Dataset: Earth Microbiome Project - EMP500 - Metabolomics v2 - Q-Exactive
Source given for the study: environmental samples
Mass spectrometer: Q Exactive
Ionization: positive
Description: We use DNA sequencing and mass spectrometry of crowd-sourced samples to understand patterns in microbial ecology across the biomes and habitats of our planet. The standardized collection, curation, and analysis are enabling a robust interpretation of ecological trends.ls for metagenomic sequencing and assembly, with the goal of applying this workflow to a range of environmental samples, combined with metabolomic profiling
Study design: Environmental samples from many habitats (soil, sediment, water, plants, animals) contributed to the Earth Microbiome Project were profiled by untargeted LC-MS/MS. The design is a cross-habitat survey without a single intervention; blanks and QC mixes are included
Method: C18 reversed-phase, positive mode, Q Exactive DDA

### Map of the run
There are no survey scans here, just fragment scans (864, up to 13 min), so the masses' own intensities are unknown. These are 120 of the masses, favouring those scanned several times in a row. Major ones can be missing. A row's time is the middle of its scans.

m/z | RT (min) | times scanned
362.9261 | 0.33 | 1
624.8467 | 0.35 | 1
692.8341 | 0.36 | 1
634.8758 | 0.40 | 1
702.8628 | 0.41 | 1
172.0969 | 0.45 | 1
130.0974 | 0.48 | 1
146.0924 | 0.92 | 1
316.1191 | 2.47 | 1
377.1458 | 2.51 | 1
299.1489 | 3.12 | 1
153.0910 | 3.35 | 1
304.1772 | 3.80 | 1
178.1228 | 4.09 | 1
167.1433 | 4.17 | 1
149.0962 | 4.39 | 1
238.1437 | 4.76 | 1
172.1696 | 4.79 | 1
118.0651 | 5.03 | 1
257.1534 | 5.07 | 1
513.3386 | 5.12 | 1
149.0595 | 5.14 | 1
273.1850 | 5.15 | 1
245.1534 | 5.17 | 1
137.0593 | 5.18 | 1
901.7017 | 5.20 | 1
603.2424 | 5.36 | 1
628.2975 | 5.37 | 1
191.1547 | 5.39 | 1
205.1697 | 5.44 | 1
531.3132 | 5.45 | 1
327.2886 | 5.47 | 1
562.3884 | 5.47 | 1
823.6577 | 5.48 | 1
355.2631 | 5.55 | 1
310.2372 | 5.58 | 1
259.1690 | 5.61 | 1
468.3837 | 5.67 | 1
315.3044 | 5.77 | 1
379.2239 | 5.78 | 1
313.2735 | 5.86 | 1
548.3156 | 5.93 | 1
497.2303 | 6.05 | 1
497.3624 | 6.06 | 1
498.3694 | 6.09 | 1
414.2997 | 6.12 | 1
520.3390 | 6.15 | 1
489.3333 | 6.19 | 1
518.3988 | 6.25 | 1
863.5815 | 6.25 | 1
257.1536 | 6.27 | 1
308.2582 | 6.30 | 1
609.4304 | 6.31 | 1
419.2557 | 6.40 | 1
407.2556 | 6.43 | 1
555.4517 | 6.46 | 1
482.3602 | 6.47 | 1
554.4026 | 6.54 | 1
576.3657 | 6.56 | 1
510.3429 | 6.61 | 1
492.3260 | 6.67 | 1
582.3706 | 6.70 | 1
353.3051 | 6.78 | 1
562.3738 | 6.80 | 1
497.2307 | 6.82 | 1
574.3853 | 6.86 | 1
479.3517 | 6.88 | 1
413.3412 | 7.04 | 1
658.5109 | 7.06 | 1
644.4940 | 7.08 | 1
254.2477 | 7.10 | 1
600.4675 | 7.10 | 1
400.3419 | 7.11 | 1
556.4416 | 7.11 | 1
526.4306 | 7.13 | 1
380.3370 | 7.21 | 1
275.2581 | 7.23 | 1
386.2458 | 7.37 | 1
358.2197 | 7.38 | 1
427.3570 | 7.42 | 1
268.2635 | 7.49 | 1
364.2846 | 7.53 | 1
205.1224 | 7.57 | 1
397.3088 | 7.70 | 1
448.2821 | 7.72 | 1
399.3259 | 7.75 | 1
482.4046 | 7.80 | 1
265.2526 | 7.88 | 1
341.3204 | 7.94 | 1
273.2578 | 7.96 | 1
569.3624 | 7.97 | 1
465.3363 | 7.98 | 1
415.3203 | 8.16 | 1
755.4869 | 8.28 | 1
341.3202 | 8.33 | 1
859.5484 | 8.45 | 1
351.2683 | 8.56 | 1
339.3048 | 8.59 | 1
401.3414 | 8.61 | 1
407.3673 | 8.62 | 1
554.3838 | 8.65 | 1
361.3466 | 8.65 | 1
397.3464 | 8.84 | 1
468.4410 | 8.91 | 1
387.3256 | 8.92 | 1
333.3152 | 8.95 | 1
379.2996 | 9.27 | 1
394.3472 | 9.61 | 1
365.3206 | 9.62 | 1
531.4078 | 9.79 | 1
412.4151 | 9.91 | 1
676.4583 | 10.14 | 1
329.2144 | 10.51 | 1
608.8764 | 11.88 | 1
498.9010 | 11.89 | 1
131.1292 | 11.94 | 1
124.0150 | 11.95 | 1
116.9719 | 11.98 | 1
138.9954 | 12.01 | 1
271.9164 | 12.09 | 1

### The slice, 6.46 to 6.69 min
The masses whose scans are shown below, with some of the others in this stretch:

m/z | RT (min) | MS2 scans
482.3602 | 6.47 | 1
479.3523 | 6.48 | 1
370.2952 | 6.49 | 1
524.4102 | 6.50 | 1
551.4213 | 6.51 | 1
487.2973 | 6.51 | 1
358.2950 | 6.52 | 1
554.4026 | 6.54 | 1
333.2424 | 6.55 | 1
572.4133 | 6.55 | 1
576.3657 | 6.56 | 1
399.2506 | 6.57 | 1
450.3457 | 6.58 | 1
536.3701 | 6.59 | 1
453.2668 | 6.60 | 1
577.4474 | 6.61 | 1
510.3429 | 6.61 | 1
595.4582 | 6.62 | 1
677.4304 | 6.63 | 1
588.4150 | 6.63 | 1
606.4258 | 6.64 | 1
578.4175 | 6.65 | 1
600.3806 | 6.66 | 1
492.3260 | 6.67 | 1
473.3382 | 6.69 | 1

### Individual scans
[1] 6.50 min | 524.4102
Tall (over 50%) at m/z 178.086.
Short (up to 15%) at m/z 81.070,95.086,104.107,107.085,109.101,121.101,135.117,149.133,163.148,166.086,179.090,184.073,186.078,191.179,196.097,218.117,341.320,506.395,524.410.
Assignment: Ion formula probably C34H54NO3+. Estimated probability 0.88.
Ranked candidates: COc1cc(C(O)CNCC=C(C)CCC=C(C)CCC=C(C)CCC=C(C)CCC=C(C)C)ccc1O as [M+H]+ 0.33 | CC(C)CCCC(C)C1CCC2C3CC=C4CC(OC(=O)Oc5ccccc5)CCC4(C)C3CCC12C as [M+NH4]+ 0.05 | not listed 0.62
Peaks: 95.086 C7H11+ | 104.107 C5H14NO+ | 163.148 C12H19+ | 166.086 C9H12NO2+ | 178.086 C10H12NO2+ | 191.179 C14H23+ | 524.410 precursor

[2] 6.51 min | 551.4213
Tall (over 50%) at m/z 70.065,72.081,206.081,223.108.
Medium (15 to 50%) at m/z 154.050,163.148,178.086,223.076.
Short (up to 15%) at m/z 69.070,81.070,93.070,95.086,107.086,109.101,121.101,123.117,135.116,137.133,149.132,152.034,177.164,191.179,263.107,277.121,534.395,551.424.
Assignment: Ion formula probably C35H55N2O3+. Estimated probability 0.55.
Peaks: 70.065 C4H8N+ | 72.081 C4H10N+ | 81.070 C6H9+ | 95.086 C7H11+ | 107.086 C8H11+ | 109.101 C8H13+ | 154.050 C7H8NO3+ | 163.148 C12H19+ | 178.086 C10H12NO2+ | 191.179 C14H23+ | 206.081 C11H12NO3+ | 223.076 C15H11O2+ | 223.108 C11H15N2O3+ | 263.107 C18H15O2+ | 551.424 precursor

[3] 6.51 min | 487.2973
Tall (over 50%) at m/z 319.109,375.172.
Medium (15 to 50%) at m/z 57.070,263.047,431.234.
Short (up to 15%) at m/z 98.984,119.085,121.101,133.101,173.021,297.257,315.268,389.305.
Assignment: Tentatively CC(C)(C)c1cc2c(c(C(C)(C)C)c1)OP(=O)(O)Oc1c(cc(C(C)(C)C)cc1C(C)(C)C)C2 (C29H43O4P, [M+H]+). Estimated probability 0.52. Likely class: Organic phosphoric acids and derivatives.
Ranked candidates for C29H43O4P [M+H]+: CC(C)(C)c1cc2c(c(C(C)(C)C)c1)OP(=O)(O)Oc1c(cc(C(C)(C)C)cc1C(C)(C)C)C2 0.52 | CC(C)(C)c1ccc2c(C(C)(C)C)c1Cc1c(C(C)(C)C)ccc(c1C(C)(C)C)OP(=O)(O)O2 0.04 | COP1(=O)Oc2c(cc(C(C)(C)C)cc2C(C)(C)C)-c2cc(C(C)(C)C)cc(C(C)(C)C)c2O1 0.04 | CC(C)(C)c1cc2c(c(C(C)(C)C)c1)Cc1c(cc(C(C)(C)C)cc1C(C)(C)C)OP(=O)(O)O2 0.04 | not listed 0.36
Peaks: 57.070 C4H9+ | 98.984 H4O4P+ | 263.047 C13H12O4P+ | 315.268 C22H35O+ | 319.109 C17H20O4P+ | 375.172 C21H28O4P+ | 431.234 C25H36O4P+ (loss of C4H8)

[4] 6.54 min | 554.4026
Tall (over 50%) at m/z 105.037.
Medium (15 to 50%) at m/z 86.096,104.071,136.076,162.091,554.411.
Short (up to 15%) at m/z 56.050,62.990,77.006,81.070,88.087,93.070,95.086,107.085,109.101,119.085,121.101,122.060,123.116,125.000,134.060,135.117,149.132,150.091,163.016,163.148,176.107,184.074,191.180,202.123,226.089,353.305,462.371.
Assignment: Low-mass fragments fit 136.076 C8H10NO+, 104.071 C4H10NO2+, 95.086 C7H11+, 88.087 C3H10N3+, 86.096 C5H12N+, 81.070 C6H9+. Ranked ion formulas (unconfirmed): C35H56NO2S+, score 0.15.

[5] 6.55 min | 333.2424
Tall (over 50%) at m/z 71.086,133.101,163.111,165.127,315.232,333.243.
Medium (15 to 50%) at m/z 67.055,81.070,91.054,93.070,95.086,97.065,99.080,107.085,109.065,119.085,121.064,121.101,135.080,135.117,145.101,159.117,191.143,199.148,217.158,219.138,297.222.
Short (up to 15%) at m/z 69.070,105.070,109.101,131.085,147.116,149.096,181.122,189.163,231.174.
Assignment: Composition C21H33O3+; not identified further. Estimated probability 1.00.
Peaks: 67.055 C5H7+ | 69.070 C5H9+ | 71.086 C5H11+ | 81.070 C6H9+ | 91.054 C7H7+ | 93.070 C7H9+ | 95.086 C7H11+ | 97.065 C6H9O+ | 99.080 C6H11O+ | 105.070 C8H9+ | 107.085 C8H11+ | 109.065 C7H9O+ | 109.101 C8H13+ | 119.085 C9H11+ | 121.064 C8H9O+ | 131.085 C10H11+ | 133.101 C10H13+ | 135.080 C9H11O+ | 145.101 C11H13+ | 147.116 C11H15+ | 149.096 C10H13O+ | 159.117 C12H15+ | 163.111 C11H15O+ | 165.127 C11H17O+ | 181.122 C11H17O2+ | 189.163 C14H21+ | 191.143 C13H19O+ | 199.148 C15H19+ | 217.158 C15H21O+ | 219.138 C14H19O2+ | 231.174 C16H23O+ | 297.222 C21H29O+ (loss of 2 H2O) | 315.232 C21H31O2+ (loss of H2O) | 333.243 precursor

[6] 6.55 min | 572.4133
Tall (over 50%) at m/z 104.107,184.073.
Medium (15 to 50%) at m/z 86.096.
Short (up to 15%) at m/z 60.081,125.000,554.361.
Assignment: Low-mass fragments fit 104.107 C5H14NO+, 86.096 C5H12N+, 60.081 C3H10N+. Ranked ion formulas (unconfirmed): C29H59NNaO8+, score 0.35.

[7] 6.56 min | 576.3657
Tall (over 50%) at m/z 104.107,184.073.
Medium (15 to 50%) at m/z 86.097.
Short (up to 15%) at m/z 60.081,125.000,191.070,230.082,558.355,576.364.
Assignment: Composition C29H55NO8P+; not identified further. Estimated probability 1.00. Likely class: Glycerophospholipids.
Peaks: 60.081 C3H10N+ | 86.097 C5H12N+ | 104.107 C5H14NO+ | 125.000 C2H6O4P+ | 184.073 C5H15NO4P+ | 191.070 C11H11O3+ | 576.364 precursor

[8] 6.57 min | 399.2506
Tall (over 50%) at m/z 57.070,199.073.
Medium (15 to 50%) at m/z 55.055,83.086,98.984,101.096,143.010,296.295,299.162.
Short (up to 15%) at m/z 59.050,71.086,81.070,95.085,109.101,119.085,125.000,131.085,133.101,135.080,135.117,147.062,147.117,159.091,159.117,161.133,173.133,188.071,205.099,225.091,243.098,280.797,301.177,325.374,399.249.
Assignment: [M+H]+ of C18H39O7P: Tri(butoxyethyl)phosphate, CCCCOCCOP(=O)(OCCOCCCC)OCCOCCCC. Estimated probability 0.95. Likely class: Organic phosphoric acids and derivatives.
Ranked candidates for C18H39O7P [M+H]+: Tri(butoxyethyl)phosphate, CCCCOCCOP(=O)(OCCOCCCC)OCCOCCCC 0.95 | not listed 0.05
Peaks: 55.055 C4H7+ | 57.070 C4H9+ (*CCCC) | 59.050 C3H7O+ | 81.070 C6H9+ | 83.086 C6H11+ | 95.085 C7H11+ | 98.984 H4O4P+ | 101.096 C6H13O+ (*CCOCCCC) | 109.101 C8H13+ | 119.085 C9H11+ | 125.000 C2H6O4P+ | 133.101 C10H13+ | 135.080 C9H11O+ | 143.010 C2H8O5P+ | 159.117 C12H15+ | 199.073 C6H16O5P+ | 299.162 C12H28O6P+ (*OP(=O)(OCCOCCCC)OCCOCCCC) | 399.249 precursor

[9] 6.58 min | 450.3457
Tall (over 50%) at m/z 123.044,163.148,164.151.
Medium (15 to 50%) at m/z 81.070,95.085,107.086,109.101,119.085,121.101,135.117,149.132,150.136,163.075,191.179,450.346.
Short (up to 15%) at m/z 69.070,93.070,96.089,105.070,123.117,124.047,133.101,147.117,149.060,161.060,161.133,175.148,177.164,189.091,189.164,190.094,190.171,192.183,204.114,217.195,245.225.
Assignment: Ion formula probably C31H45O2+. The selected precursor is its M+1 isotope peak. Estimated probability 0.77.

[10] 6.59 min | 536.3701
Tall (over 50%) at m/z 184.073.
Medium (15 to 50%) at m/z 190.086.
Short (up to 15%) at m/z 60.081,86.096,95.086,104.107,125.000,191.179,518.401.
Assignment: Lipid: LPC 19:1 (C27H54NO7P, [M+H]+). The chain is known only by its carbons and double bonds.
Peaks: 86.096 C5H12N+ | 104.107 C5H14NO+ | 125.000 C2H6O4P+ | 184.073 C5H15NO4P+ | 190.086 C11H12NO2+

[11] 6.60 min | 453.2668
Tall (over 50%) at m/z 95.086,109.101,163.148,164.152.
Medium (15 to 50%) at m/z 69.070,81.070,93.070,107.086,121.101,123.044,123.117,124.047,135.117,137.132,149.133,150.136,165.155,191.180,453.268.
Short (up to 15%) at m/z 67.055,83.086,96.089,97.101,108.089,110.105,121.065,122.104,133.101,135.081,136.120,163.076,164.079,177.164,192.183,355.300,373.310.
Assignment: Low-mass fragments fit 163.148 C12H19+, 137.132 C10H17+, 135.081 C9H11O+, 133.101 C10H13+, 123.044 C7H7O2+, 121.065 C8H9O+, 109.101 C8H13+, 107.086 C8H11+, 97.101 C7H13+, 95.086 C7H11+, 93.070 C7H9+, 83.086 C6H11+, 81.070 C6H9+, 69.070 C5H9+, 67.055 C5H7+.

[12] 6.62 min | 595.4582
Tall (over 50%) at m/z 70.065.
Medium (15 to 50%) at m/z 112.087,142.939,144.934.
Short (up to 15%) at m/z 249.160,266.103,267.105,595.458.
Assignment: Low-mass fragments fit 112.087 C5H10N3+, 70.065 C4H8N+.

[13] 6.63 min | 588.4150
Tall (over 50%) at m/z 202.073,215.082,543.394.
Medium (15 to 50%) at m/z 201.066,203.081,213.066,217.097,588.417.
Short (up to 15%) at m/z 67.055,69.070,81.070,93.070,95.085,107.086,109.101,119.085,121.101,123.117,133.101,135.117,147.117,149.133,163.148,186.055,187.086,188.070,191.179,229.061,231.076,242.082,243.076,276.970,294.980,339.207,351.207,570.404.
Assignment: Ion formula probably C37H54N3O3+. This ion alone may not settle the call. Estimated probability 0.77.
Peaks: 81.070 C6H9+ | 95.085 C7H11+ | 107.086 C8H11+ | 109.101 C8H13+ | 163.148 C12H19+ | 188.070 C11H10NO2+ | 191.179 C14H23+ | 201.066 C11H9N2O2+ | 202.073 C11H10N2O2+• | 203.081 C11H11N2O2+ | 213.066 C12H9N2O2+ | 215.082 C12H11N2O2+ | 217.097 C12H13N2O2+ | 229.061 C12H9N2O3+ | 242.082 C14H12NO3+ | 351.207 C22H27N2O2+ | 543.394 C36H51N2O2+ (loss of CH3NO) | 588.417 precursor

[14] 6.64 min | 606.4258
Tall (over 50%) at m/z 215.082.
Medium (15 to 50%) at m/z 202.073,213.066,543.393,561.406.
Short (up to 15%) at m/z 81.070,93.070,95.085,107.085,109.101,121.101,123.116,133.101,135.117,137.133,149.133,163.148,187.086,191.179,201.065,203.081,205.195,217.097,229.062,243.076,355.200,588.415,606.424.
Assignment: Ion formula probably C37H56N3O4+. Estimated probability 0.80.
Peaks: 95.085 C7H11+ | 107.085 C8H11+ | 109.101 C8H13+ | 163.148 C12H19+ | 191.179 C14H23+ | 201.065 C11H9N2O2+ | 202.073 C11H10N2O2+• | 203.081 C11H11N2O2+ | 213.066 C12H9N2O2+ | 215.082 C12H11N2O2+ | 217.097 C12H13N2O2+ | 543.393 C36H51N2O2+ (loss of CH5NO2) | 561.406 C36H53N2O3+ (loss of CH3NO) | 606.424 precursor

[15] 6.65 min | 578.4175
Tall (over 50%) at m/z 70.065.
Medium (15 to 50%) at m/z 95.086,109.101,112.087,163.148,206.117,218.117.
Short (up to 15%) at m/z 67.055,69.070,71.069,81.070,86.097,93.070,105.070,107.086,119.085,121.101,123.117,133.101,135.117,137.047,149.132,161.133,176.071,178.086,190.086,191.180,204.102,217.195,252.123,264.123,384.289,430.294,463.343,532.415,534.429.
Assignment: Ranked ion formulas (unconfirmed): C30H61NO7P+, score 0.57; C32H56N3O6+, score 0.32. If right, neutral C30H60NO7P, [M+H]+. Assuming C30H61NO7P+: peaks explained: 534.429 C29H61NO5P+, 430.294 C19H45NO7P+, 384.289 C18H43NO5P+, 264.123 C14H18NO4+, 252.123 C13H18NO4+, 218.117 C13H16NO2+, 217.195 C16H25+, 206.117 C12H16NO2+, 204.102 C12H14NO2+, 191.180 C14H23+, 190.086 C11H12NO2+, 178.086 C10H12NO2+, 176.071 C10H10NO2+, 163.148 C12H19+, 161.133 C12H17+, 133.101 C10H13+, 119.085 C9H11+, 109.101 C8H13+, 107.086 C8H11+, 105.070 C8H9+, 95.086 C7H11+, 93.070 C7H9+, 86.097 C5H12N+, 81.070 C6H9+, 70.065 C4H8N+, 69.070 C5H9+, 67.055 C5H7+.

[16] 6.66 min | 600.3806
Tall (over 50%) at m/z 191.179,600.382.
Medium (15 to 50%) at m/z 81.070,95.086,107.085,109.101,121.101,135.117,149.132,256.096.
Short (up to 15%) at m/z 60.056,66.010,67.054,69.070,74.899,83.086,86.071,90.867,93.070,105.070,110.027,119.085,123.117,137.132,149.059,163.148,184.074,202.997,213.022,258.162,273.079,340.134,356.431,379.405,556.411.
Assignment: Low-mass fragments fit 163.148 C12H19+, 137.132 C10H17+, 119.085 C9H11+, 109.101 C8H13+, 107.085 C8H11+, 105.070 C8H9+, 95.086 C7H11+, 93.070 C7H9+, 86.071 C3H8N3+, 83.086 C6H11+, 81.070 C6H9+, 69.070 C5H9+, 67.054 C5H7+.

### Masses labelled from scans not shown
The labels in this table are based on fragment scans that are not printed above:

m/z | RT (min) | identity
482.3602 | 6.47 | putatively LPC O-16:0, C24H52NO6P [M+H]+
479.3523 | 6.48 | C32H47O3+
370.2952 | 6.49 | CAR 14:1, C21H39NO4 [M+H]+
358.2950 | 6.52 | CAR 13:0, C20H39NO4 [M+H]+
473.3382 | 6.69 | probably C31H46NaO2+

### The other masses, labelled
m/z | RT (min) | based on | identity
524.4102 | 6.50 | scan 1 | tentatively C34H54NO3+
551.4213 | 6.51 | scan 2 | tentatively C35H55N2O3+
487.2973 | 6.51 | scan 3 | tentatively CC(C)(C)c1cc2c(c(C(C)(C)C)c1)OP(=O)(O)Oc1c(cc(C(C)(C)C)cc1C(C)(C)C)C2, C29H43O4P [M+H]+, usually a lab contaminant
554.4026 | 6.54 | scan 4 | unlabelled
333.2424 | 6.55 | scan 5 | C21H33O3+
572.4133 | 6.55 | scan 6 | unlabelled
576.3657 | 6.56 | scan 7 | C29H55NO8P+
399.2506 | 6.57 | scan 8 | Tri(butoxyethyl)phosphate, C18H39O7P [M+H]+, usually a lab contaminant
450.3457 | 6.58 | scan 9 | perhaps an isotope peak of C31H45O2+
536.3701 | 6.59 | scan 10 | LPC 19:1, C27H54NO7P [M+H]+
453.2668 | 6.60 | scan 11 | unlabelled
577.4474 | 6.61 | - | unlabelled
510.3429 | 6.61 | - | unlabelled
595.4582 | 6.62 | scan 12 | unlabelled
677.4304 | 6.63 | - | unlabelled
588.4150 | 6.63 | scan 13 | tentatively C37H54N3O3+
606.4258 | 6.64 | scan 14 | tentatively C37H56N3O4+
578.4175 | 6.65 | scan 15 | unlabelled
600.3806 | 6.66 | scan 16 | unlabelled
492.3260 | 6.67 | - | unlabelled